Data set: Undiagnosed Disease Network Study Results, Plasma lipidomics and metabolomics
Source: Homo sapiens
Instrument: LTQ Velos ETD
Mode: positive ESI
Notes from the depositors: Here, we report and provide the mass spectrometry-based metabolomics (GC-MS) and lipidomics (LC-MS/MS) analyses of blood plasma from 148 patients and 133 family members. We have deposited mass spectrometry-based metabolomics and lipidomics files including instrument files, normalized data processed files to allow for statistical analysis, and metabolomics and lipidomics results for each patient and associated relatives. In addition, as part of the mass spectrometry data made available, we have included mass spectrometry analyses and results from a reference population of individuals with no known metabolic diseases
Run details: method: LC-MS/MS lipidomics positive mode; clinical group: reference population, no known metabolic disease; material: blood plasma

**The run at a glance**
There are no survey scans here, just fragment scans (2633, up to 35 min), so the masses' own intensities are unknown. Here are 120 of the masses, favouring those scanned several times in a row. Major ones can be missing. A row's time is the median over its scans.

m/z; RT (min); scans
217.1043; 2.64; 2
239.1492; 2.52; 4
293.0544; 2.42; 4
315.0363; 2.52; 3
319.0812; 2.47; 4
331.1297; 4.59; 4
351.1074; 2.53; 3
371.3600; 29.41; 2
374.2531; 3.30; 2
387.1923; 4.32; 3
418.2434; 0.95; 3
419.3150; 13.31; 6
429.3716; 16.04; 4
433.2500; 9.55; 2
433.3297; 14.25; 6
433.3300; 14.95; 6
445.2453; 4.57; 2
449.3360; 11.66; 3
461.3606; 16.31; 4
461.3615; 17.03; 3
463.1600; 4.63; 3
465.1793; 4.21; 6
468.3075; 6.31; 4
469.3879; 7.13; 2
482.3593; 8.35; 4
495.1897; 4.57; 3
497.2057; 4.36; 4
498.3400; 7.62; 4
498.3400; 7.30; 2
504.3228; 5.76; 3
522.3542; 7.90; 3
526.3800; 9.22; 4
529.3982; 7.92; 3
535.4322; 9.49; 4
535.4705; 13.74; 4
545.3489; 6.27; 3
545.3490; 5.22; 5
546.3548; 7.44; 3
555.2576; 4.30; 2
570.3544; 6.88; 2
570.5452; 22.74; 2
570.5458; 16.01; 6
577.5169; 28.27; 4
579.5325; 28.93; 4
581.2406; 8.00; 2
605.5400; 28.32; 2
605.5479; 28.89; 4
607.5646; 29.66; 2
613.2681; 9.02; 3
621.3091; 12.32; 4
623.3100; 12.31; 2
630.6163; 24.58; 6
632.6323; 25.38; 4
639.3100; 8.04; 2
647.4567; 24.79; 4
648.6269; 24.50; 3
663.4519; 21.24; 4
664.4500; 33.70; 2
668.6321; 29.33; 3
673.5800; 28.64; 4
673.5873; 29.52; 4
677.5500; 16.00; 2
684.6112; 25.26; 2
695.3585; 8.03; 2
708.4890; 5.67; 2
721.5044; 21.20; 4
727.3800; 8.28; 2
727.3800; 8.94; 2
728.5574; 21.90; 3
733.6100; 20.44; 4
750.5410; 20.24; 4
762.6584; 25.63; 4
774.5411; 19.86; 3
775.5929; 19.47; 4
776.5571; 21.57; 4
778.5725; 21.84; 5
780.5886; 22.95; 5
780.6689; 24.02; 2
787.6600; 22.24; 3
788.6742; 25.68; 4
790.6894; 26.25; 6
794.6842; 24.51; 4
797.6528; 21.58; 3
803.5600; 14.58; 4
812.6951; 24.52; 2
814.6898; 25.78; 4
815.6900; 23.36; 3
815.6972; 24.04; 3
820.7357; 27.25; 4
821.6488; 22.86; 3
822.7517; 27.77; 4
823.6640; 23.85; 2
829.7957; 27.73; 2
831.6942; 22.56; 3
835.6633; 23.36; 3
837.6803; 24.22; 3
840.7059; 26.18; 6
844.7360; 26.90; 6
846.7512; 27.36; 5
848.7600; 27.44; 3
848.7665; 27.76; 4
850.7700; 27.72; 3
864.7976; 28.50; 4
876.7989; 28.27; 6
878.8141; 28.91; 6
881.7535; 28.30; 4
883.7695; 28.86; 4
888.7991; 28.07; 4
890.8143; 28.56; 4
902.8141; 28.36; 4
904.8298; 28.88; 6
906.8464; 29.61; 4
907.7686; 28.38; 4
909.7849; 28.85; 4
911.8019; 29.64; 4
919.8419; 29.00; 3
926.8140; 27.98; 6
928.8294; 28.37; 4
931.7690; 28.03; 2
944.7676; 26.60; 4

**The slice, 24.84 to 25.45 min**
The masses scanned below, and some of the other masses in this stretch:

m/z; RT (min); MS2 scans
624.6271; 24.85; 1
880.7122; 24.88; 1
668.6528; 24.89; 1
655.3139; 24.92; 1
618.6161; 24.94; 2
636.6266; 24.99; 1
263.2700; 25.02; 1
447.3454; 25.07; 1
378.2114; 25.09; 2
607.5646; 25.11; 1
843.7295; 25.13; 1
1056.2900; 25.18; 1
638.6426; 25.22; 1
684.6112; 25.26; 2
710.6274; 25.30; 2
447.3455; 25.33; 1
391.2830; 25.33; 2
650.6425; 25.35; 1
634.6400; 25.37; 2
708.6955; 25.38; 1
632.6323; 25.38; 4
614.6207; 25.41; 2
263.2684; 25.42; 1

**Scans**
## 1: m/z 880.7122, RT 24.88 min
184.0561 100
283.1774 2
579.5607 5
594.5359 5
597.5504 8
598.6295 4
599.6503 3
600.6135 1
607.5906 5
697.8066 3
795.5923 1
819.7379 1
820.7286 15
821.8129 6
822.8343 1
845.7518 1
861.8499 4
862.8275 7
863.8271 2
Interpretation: Ion formula probably C52H99NO7P+. This scan alone may not settle the call.

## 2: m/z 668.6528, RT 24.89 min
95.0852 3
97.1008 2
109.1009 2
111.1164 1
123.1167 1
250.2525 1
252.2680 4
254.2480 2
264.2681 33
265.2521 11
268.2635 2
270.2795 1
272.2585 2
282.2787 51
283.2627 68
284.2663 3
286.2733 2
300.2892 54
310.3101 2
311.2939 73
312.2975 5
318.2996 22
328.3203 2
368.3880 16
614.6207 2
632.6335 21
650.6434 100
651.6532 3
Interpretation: Probably Cer 42:0;O3, C42H85NO4, as [M+H]+. (p = 0.75).
Fragment ions: 252.2680 = C17H34N+; 264.2681 = C18H34N+; 265.2521 = C18H33O+; 282.2787 = C18H36NO+; 283.2627 = C18H35O2+; 300.2892 = C18H38NO2+; 311.2939 = C20H39O2+; 318.2996 = C18H40NO3+; 368.3880 = C24H50NO+; 632.6335 = C42H82NO2+ (loss of 2 H2O); 650.6434 = C42H84NO3+ (loss of H2O)

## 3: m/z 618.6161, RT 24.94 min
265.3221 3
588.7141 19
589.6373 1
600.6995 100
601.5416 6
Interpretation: Likely inorganic or metal-containing ion. This scan alone may not settle the call. (p = 0.78)

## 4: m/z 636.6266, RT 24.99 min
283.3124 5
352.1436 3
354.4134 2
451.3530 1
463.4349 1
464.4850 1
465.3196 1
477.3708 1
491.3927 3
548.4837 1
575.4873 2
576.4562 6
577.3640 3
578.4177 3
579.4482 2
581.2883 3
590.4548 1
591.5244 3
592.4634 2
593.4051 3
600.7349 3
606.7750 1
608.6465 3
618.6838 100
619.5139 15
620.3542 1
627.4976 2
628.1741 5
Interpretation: Ion formula probably C41H82NO3+. Some main peaks are unassigned, so the spectrum may be mixed.

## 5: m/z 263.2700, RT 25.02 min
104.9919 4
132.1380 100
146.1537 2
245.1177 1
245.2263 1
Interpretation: Ion formula probably C14H35N2O2+. (p = 0.74).
Fragment ions: 132.1380 = C7H18NO+

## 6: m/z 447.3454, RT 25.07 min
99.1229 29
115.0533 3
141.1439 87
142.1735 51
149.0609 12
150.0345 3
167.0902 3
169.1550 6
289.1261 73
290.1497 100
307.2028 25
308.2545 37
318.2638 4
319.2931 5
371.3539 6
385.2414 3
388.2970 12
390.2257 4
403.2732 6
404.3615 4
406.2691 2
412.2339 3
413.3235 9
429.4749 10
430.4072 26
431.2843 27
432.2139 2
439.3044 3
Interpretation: Ion formula probably C28H47O4+. Some main peaks are unassigned, so the spectrum may be mixed.

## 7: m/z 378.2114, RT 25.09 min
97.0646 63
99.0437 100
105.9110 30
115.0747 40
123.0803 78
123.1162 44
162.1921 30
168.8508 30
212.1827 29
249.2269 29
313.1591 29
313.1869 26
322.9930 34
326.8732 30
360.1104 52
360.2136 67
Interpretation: Ion formula probably C17H32NO8+. This scan alone may not settle the call.

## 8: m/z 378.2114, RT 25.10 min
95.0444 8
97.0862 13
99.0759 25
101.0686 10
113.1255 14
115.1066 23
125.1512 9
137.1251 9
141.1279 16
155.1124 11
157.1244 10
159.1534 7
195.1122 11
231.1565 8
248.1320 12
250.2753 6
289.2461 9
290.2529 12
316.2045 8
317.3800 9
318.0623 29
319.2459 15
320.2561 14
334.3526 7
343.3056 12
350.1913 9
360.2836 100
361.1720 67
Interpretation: Ion formula probably C17H32NO8+. This scan alone may not settle the call.

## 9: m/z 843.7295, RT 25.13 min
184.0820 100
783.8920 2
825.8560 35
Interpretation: Ion formula probably C49H100N2O6P+.

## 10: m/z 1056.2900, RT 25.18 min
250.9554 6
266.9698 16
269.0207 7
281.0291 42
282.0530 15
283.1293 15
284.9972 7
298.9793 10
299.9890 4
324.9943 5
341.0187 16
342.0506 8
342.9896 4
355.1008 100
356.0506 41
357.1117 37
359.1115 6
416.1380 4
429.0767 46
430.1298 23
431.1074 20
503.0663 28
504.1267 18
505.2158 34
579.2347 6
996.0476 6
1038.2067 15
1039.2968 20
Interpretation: Likely siloxane background ion. This scan alone may not settle the call. (p = 0.93)

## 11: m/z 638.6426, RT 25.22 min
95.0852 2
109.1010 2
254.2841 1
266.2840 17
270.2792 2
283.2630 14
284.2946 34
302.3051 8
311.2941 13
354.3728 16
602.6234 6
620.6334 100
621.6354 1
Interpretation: Probably Cer 41:0;O2, C41H83NO3, as [M+H]+. (p = 0.81).
Fragment ions: 266.2840 = C18H36N+; 283.2630 = C18H35O2+; 284.2946 = C18H38NO+; 302.3051 = C18H40NO2+; 311.2941 = C20H39O2+; 354.3728 = C23H48NO+; 602.6234 = C41H80NO+ (loss of 2 H2O); 620.6334 = C41H82NO2+ (loss of H2O)

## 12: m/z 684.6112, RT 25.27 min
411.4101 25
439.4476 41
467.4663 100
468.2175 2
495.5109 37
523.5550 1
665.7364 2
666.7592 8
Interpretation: The ion is C41H82NO6+. This scan alone may not settle the call.

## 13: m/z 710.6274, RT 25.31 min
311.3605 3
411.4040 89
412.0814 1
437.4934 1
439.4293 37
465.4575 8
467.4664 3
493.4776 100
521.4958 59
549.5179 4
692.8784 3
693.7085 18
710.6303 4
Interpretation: The ion is C43H84NO6+. This scan alone may not settle the call. Some main peaks are unassigned, so the spectrum may be mixed.

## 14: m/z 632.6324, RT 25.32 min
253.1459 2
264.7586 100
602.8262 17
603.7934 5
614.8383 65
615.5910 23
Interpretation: The ion is C42H82NO2+. This scan alone may not settle the call. Some main peaks are unassigned, so the spectrum may be mixed.

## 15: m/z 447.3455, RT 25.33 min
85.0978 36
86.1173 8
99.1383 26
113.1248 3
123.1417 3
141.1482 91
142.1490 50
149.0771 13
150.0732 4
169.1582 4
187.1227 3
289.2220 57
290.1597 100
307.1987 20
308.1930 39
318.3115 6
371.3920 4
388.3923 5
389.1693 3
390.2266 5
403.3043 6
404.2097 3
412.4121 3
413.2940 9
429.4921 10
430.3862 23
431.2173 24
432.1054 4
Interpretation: Ion formula probably C28H47O4+. Some main peaks are unassigned, so the spectrum may be mixed.

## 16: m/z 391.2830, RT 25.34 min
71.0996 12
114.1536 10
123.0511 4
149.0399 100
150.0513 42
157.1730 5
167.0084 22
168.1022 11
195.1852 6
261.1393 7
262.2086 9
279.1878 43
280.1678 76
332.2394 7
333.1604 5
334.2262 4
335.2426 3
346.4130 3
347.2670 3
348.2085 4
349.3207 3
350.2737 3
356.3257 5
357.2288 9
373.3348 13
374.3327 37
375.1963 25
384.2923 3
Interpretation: Ion formula probably C24H39O4+. This scan alone may not settle the call.

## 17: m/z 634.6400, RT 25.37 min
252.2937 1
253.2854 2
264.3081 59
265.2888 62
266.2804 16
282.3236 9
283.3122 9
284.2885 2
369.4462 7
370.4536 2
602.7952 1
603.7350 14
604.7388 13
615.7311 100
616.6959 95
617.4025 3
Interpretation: Ion formula probably C42H82NO2+. What was isolated is the M+2 isotope of that ion.

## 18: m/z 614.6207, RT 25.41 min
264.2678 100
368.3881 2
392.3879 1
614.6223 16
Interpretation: Probably Cer 42:1;O2, C42H83NO3, as [M+H-2H2O]+. (p = 0.88).
Fragment ions: 264.2678 = C18H34N+; 614.6223 = C42H80NO+ (precursor)

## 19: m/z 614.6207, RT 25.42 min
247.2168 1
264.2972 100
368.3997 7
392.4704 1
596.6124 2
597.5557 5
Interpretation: Ion formula probably C42H80NO+. This ion alone may not settle the call. Some main peaks are unassigned, so the spectrum may be mixed.

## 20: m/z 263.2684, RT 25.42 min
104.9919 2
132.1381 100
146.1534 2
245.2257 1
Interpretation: Ion formula probably C14H35N2O2+. (p = 0.74).
Fragment ions: 132.1381 = C7H18NO+

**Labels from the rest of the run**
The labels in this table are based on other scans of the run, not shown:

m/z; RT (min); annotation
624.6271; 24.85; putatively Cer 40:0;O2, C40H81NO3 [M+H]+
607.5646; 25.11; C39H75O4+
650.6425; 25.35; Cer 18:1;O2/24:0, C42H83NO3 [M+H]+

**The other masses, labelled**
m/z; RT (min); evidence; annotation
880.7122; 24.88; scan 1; tentatively C52H99NO7P+
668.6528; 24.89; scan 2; likely Cer 42:0;O3, C42H85NO4 [M+H]+
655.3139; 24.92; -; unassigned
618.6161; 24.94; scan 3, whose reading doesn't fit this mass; unassigned
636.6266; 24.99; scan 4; tentatively C41H82NO3+ (the spectrum may be mixed)
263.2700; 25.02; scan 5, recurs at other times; tentatively C14H35N2O2+ (perhaps background, or a peak's tail)
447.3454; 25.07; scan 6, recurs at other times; tentatively C28H47O4+ (the spectrum may be mixed) (perhaps background, or a peak's tail)
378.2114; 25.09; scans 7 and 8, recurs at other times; tentatively C17H32NO8+ (perhaps background, or a peak's tail)
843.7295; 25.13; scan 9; tentatively C49H100N2O6P+
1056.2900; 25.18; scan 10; probably a siloxane background ion
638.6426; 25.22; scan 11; likely Cer 41:0;O2, C41H83NO3 [M+H]+
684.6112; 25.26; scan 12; probably C41H82NO6+
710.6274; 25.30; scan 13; probably C43H84NO6+ (the spectrum may be mixed)
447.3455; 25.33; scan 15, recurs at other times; tentatively C28H47O4+ (the spectrum may be mixed) (perhaps background, or a peak's tail)
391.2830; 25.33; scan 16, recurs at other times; tentatively C24H39O4+ (perhaps background, or a peak's tail)
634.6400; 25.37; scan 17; perhaps an isotope peak of C42H82NO2+
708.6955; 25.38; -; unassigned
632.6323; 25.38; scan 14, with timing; probably [M+H-H2O]+ of the molecule that gives 650.6425 (Cer 18:1;O2/24:0)
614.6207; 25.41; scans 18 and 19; likely Cer 42:1;O2, C42H83NO3 [M+H-2H2O]+
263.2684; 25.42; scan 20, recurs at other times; tentatively C14H35N2O2+ (perhaps background, or a peak's tail)

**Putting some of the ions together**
- At 25.35 min, 2 masses probably come from one molecule, Cer 18:1;O2/24:0 (C42H83NO3): 650.6425 [M+H]+ and 632.6323 [M+H-H2O]+.